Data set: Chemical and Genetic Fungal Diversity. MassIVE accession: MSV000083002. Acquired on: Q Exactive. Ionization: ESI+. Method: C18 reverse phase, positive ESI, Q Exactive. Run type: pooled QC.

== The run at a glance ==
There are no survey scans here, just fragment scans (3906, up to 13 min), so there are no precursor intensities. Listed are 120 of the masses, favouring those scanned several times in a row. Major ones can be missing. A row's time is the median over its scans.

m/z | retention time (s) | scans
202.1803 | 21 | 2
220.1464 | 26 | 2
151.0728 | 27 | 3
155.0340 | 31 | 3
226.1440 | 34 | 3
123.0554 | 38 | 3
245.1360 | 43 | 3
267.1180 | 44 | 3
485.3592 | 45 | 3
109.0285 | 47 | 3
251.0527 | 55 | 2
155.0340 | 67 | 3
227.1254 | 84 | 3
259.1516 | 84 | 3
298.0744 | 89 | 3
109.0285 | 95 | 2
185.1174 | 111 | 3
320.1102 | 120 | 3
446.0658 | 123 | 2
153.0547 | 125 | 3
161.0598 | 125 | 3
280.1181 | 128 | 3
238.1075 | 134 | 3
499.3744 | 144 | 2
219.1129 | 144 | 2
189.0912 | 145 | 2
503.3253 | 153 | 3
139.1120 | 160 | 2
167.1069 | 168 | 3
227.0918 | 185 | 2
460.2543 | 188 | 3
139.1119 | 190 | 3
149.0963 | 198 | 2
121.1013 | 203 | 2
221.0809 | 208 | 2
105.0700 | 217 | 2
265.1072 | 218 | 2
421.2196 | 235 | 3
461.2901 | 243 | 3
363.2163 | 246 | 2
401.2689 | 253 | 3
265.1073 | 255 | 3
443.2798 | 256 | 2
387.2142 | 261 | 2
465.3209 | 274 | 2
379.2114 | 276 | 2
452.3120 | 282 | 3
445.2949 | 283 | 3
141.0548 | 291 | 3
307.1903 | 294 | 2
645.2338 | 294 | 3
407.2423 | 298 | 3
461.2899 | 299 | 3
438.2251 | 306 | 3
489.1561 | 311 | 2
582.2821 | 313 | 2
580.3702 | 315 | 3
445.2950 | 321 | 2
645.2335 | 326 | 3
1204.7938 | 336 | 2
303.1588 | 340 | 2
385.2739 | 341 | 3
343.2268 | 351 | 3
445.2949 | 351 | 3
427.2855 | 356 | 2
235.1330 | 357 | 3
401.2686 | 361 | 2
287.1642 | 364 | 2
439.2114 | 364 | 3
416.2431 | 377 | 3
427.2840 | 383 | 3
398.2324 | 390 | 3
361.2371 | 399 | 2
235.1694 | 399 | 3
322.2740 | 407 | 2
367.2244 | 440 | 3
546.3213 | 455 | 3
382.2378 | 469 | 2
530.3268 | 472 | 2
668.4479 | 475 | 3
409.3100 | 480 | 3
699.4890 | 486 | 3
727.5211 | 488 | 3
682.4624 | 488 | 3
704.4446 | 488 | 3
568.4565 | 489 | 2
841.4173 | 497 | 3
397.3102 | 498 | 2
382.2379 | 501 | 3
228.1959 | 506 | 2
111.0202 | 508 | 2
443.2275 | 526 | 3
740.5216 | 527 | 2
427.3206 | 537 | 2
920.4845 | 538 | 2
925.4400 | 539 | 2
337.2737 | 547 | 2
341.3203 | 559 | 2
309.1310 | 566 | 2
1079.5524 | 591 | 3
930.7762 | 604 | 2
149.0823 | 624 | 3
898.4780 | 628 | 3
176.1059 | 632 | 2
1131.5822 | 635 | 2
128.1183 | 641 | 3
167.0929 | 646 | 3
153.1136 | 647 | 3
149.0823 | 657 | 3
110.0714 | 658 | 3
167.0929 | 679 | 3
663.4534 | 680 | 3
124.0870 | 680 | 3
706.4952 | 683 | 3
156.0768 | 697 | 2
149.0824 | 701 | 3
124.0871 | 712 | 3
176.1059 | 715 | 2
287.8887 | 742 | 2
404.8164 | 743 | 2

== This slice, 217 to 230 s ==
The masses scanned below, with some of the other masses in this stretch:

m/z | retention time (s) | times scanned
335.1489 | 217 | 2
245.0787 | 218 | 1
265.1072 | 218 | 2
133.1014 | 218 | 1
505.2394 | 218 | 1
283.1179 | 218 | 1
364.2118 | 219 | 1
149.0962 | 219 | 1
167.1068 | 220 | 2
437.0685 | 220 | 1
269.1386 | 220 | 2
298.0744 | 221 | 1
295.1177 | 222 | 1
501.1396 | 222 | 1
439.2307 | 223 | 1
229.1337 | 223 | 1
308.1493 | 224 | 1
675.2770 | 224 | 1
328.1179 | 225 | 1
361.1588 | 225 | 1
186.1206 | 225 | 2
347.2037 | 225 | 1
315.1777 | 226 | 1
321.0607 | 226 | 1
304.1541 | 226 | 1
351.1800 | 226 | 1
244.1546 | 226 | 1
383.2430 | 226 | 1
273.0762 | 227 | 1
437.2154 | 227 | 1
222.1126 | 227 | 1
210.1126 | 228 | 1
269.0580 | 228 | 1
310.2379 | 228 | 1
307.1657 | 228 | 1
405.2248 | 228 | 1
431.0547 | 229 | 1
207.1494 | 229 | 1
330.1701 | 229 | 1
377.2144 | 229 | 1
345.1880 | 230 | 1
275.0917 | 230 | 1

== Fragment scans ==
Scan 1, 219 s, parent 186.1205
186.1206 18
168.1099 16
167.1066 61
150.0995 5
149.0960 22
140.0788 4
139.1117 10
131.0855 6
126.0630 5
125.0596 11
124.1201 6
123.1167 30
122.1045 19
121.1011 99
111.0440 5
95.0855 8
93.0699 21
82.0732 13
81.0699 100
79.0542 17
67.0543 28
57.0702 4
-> Ion C10H17O3+, likely [M+H]+ of C10H16O3; structure open. What was isolated is the M+1 isotope of that ion.

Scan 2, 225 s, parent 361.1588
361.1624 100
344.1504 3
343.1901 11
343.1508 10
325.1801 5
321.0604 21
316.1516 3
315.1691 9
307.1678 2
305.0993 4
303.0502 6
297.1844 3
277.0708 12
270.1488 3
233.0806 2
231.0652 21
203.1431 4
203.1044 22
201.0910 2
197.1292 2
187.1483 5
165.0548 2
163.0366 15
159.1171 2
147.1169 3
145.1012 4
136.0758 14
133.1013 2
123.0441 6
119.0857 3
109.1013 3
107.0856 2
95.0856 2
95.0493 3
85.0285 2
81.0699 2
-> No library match. No formula scored well. Low-mass fragments fit 159.1171 C12H15+, 147.1169 C11H15+, 145.1012 C11H13+, 136.0758 C8H10NO+, 133.1013 C10H13+, 123.0441 C7H7O2+, 119.0857 C9H11+, 109.1013 C8H13+, 107.0856 C8H11+, 95.0856 C7H11+, 95.0493 C6H7O+, 85.0285 C4H5O2+, 81.0699 C6H9+. Often a marker: 136.0758 (tyrosine immonium); isomers are possible.

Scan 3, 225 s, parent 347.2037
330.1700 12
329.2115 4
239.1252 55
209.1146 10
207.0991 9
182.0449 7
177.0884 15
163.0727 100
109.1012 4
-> Tentatively COCNc1nc(N(COC)COC)nc(N(COC)COC)n1 (C13H26N6O5, [M+H]+).
Possible structures for C13H26N6O5 [M+H]+ (probability): COCNc1nc(N(COC)COC)nc(N(COC)COC)n1 67%; something else 33%
Peak assignments: 109.1012 C8H13+; 163.0727 C6H7N6+; 177.0884 C7H9N6+; 182.0449 C8H8NO4+

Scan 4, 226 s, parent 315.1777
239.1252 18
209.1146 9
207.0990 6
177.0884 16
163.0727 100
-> The ion is C12H23N6O4+. Another ion of the same compound would help confirm this.
Peak assignments: 163.0727 C6H7N6+; 209.1146 C8H13N6O+; 239.1252 C9H15N6O2+ loss of C3H8O2

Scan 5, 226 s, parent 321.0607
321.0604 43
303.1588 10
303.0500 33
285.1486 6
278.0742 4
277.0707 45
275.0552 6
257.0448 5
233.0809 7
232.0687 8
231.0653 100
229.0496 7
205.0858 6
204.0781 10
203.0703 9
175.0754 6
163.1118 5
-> The ion is C15H13O8+.
Peak assignments: 175.0754 C11H11O2+; 203.0703 C12H11O3+; 204.0781 C12H12O3+•; 205.0858 C12H13O3+; 229.0496 C13H9O4+ loss of C2H4O4; 231.0653 C13H11O4+ loss of C2H2O4; 233.0809 C13H13O4+ loss of C2O4; 257.0448 C14H9O5+ loss of CH2O2 + H2O; 275.0552 C14H11O6+ loss of CH2O2; 277.0707 C14H13O6+ loss of CO2; 303.0500 C15H11O7+ loss of H2O; 321.0604 precursor

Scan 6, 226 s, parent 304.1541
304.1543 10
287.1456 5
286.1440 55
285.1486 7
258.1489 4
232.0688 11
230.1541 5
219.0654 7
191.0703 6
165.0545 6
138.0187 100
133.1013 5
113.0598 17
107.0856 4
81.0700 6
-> Ion C17H22NO4+, likely [M+H]+ of C17H21NO4; structure open.
Possible structures for C17H21NO4 [M+H]+ (probability): Solanapyrone F, CC1C=CC2CC(O)CCC2C1c1cc(N)c(C=O)c(=O)o1 11%; something else 89%
Peak assignments: 81.0700 C6H9+; 107.0856 C8H11+; 113.0598 C6H9O2+; 133.1013 C10H13+; 138.0187 C6H4NO3+; 165.0545 C9H9O3+; 191.0703 C11H11O3+; 219.0654 C12H11O4+ loss of C5H11N; 230.1541 C15H20NO+ loss of C2H2O3; 258.1489 C16H20NO2+ loss of CH2O2; 286.1440 C17H20NO3+ loss of H2O; 304.1543 precursor

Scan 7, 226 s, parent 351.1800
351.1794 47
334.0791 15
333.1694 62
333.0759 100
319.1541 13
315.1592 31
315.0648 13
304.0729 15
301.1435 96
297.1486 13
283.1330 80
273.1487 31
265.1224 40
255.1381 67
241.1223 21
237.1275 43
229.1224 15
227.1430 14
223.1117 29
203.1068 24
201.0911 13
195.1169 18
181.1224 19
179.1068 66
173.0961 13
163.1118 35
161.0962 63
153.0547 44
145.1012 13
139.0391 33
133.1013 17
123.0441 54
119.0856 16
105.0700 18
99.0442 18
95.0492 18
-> Ion C19H27O6+, likely [M+H]+ of C19H26O6; structure open.
Possible structures for C19H26O6 [M+H]+ (probability): COC(=O)C(C)=CCCC(C)=CCC1(CC(=O)O)CC(=O)CCC1=O 7%; C=C(CCC(=O)O)C1CCC2(C)OC3=C(CC12)C(=O)C(OC)CC3O (in silico) 3%; something else 90%
Peak assignments: 95.0492 C6H7O+; 99.0442 C5H7O2+; 105.0700 C8H9+; 119.0856 C9H11+; 123.0441 C7H7O2+; 133.1013 C10H13+; 139.0391 C7H7O3+; 145.1012 C11H13+; 153.0547 C8H9O3+; 161.0962 C11H13O+; 163.1118 C11H15O+; 173.0961 C12H13O+; 179.1068 C11H15O2+; 181.1224 C11H17O2+; 201.0911 C13H13O2+; 203.1068 C13H15O2+; 223.1117 C16H15O+; 227.1430 C16H19O+; 229.1224 C15H17O2+; 237.1275 C17H17O+; 241.1223 C16H17O2+; 255.1381 C17H19O2+; 265.1224 C18H17O2+; 273.1487 C17H21O3+ loss of C2H6O3; 283.1330 C18H19O3+; 297.1486 C19H21O3+ loss of 3 H2O; 301.1435 C18H21O4+; 315.1592 C19H23O4+ loss of 2 H2O; 319.1541 C18H23O5+ loss of CH4O; 333.1694 C19H25O5+ loss of H2O; 351.1794 precursor

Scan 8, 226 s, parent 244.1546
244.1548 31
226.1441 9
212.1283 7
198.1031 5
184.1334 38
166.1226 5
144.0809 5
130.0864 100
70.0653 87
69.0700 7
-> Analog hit: 3-hydroxypentanoyl proline | CCC(O)CC(=O)N1CCCC1C(=O)O | [M+H]+ | delta +28.0313 | +C2H4. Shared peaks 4, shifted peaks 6. Ion C12H22NO4+, neutral C12H21NO4. Treat the relationship as a lead only.
Peak assignments: 70.0653 C4H8N+; 130.0864 C6H12NO2+; 166.1226 C10H16NO+ loss of C2H6O3; 184.1334 C10H18NO2+ loss of C2H4O2; 212.1283 C11H18NO3+ loss of CH4O; 226.1441 C12H20NO3+ loss of H2O; 244.1548 precursor

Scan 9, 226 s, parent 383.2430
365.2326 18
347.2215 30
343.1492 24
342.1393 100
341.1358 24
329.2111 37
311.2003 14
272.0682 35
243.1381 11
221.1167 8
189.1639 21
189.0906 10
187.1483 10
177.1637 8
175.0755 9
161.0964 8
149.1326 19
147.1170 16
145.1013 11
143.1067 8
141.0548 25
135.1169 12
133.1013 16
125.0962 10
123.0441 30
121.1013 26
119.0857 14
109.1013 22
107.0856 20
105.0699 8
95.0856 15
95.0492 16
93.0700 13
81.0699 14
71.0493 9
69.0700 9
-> Ion C21H35O6+, likely [M+H]+ of C21H34O6; structure open.
Peak assignments: 69.0700 C5H9+; 71.0493 C4H7O+; 81.0699 C6H9+; 93.0700 C7H9+; 95.0492 C6H7O+; 95.0856 C7H11+; 105.0699 C8H9+; 107.0856 C8H11+; 109.1013 C8H13+; 119.0857 C9H11+; 121.1013 C9H13+; 123.0441 C7H7O2+; 125.0962 C8H13O+; 133.1013 C10H13+; 135.1169 C10H15+; 141.0548 C7H9O3+; 143.1067 C8H15O2+; 145.1013 C11H13+; 147.1170 C11H15+; 149.1326 C11H17+; 161.0964 C11H13O+; 175.0755 C11H11O2+; 177.1637 C13H21+; 187.1483 C14H19+; 189.0906 C12H13O2+; 189.1639 C14H21+; 221.1167 C13H17O3+; 311.2003 C21H27O2+; 329.2111 C21H29O3+ loss of 3 H2O; 347.2215 C21H31O4+ loss of 2 H2O; 365.2326 C21H33O5+ loss of H2O

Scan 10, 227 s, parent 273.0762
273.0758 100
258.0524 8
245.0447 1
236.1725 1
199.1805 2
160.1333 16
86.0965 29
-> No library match. No formula scored well. Low-mass fragments fit 86.0965 C5H12N+. Often a marker: 86.0965 (leucine or isoleucine immonium); isomers are possible.

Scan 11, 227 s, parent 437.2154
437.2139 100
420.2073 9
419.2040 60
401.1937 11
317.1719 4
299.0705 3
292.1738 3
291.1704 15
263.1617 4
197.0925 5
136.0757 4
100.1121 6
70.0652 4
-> Ion C21H34NaO8+, likely [M+Na]+ of C21H34O8; structure open.
Peak assignments: 263.1617 C14H24NaO3+; 317.1719 C17H26NaO4+; 419.2040 C21H32NaO7+ loss of H2O; 437.2139 precursor

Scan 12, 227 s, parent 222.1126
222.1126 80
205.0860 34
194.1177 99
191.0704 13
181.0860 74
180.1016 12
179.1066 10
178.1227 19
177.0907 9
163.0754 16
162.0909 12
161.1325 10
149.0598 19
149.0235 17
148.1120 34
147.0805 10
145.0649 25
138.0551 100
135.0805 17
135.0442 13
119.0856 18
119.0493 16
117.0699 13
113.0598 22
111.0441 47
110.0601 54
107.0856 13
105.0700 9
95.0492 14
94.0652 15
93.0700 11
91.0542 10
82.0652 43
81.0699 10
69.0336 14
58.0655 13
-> The ion is C12H16NO3+.
Peak assignments: 58.0655 C3H8N+; 69.0336 C4H5O+; 81.0699 C6H9+; 82.0652 C5H8N+; 91.0542 C7H7+; 93.0700 C7H9+; 94.0652 C6H8N+; 95.0492 C6H7O+; 105.0700 C8H9+; 107.0856 C8H11+; 110.0601 C6H8NO+; 111.0441 C6H7O2+; 113.0598 C6H9O2+; 117.0699 C9H9+; 119.0493 C8H7O+; 119.0856 C9H11+; 135.0442 C8H7O2+ loss of C4H9NO; 135.0805 C9H11O+ loss of C3H5NO2; 138.0551 C7H8NO2+ loss of C5H8O; 145.0649 C10H9O+ loss of C2H7NO2; 147.0805 C10H11O+ loss of C2H5NO2; 148.1120 C10H14N+ loss of C2H2O3; 149.0235 C8H5O3+ loss of C4H11N; 149.0598 C9H9O2+ loss of C3H7NO; 162.0909 C10H12NO+ loss of C2H4O2; 163.0754 C10H11O2+ loss of C2H5NO; 177.0907 C11H13O2+ loss of CH3NO; 178.1227 C11H16NO+ loss of CO2; 179.1066 C11H15O2+ loss of HNCO; 180.1016 C10H14NO2+ loss of C2H2O; 181.0860 C10H13O3+ loss of C2H3N; 191.0704 C11H11O3+ loss of CH5N; 194.1177 C11H16NO2+ loss of CO; 205.0860 C12H13O3+ loss of NH3; 222.1126 precursor

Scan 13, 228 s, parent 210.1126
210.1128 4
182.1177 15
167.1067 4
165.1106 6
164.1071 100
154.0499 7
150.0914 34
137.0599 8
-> The ion is C11H16NO3+.
Peak assignments: 137.0599 C8H9O2+ loss of C3H7NO; 150.0914 C9H12NO+ loss of C2H4O2; 154.0499 C7H8NO3+ loss of C4H8; 164.1071 C10H14NO+ loss of CH2O2; 167.1067 C10H15O2+ loss of HNCO; 182.1177 C10H16NO2+ loss of CO; 210.1128 precursor

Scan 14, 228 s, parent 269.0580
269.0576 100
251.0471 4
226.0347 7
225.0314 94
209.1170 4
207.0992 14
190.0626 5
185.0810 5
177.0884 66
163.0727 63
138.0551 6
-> Best ion formula, uncertain: C13H14ClO4+.

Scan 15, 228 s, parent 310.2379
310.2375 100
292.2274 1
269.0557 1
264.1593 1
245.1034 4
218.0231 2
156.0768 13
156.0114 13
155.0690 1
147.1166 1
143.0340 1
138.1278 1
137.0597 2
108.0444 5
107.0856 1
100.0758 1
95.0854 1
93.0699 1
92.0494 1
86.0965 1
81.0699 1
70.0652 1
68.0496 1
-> The ion is C18H32NO3+. This scan alone may not settle the call.

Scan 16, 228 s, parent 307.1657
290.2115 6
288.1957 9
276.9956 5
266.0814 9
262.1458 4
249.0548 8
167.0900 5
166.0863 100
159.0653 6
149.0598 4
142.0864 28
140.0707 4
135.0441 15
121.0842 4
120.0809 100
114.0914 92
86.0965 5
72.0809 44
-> [M+H]+ of C16H22N2O4; a weak lead is Acetyl-valyl-phenylalanine, CC(=O)NC(C(=O)NC(Cc1ccccc1)C(=O)O)C(C)C or something close to it.
Peak assignments: 72.0809 C4H10N+; 86.0965 C5H12N+; 114.0914 C6H12NO+; 120.0809 C8H10N+; 135.0441 C8H7O2+; 140.0707 C7H10NO2+; 142.0864 C7H12NO2+; 149.0598 C9H9O2+; 159.0653 C7H11O4+; 166.0863 C9H12NO2+

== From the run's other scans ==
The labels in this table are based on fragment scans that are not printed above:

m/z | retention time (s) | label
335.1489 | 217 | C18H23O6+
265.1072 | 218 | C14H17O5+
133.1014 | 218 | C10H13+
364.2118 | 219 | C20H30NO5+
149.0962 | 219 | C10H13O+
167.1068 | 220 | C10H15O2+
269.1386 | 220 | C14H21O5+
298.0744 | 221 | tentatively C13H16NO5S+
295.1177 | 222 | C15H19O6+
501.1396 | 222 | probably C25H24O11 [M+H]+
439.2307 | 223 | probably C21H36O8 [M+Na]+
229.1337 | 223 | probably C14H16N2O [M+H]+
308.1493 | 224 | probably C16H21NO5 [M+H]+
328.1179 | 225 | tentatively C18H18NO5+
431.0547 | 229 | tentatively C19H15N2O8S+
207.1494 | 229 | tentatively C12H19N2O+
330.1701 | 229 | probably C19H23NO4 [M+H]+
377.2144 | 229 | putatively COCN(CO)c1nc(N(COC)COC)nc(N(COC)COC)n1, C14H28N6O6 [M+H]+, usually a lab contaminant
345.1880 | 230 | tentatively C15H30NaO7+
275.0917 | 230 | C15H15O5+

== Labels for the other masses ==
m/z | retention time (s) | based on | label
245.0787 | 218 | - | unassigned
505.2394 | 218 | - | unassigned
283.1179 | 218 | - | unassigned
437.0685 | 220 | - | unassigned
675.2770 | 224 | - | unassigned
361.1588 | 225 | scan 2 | unassigned
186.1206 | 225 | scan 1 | perhaps an isotope peak of C10H17O3+
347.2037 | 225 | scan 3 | tentatively COCNc1nc(N(COC)COC)nc(N(COC)COC)n1, C13H26N6O5 [M+H]+, usually a lab contaminant
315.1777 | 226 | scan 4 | probably C12H23N6O4+
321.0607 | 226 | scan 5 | C15H13O8+
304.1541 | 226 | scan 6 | probably C17H21NO4 [M+H]+
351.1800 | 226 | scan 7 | probably C19H26O6 [M+H]+
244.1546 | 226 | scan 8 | probably C12H21NO4 [M+H]+
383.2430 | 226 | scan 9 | probably C21H34O6 [M+H]+
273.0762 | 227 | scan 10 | unassigned
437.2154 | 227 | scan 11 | probably C21H34O8 [M+Na]+
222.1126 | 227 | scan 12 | C12H16NO3+
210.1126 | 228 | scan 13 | C11H16NO3+
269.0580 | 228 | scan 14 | tentatively C13H14ClO4+
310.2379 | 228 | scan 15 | probably C18H32NO3+
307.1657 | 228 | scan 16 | tentatively Acetyl-valyl-phenylalanine or an isomer, C16H22N2O4 [M+H]+
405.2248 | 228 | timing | probably [M+Na]+ of the molecule that gives 383.2430 (C21H34O6)

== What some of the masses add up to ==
- At 226 s, 2 masses probably come from one molecule, C21H34O6: 383.2430 [M+H]+ and 405.2248 [M+Na]+.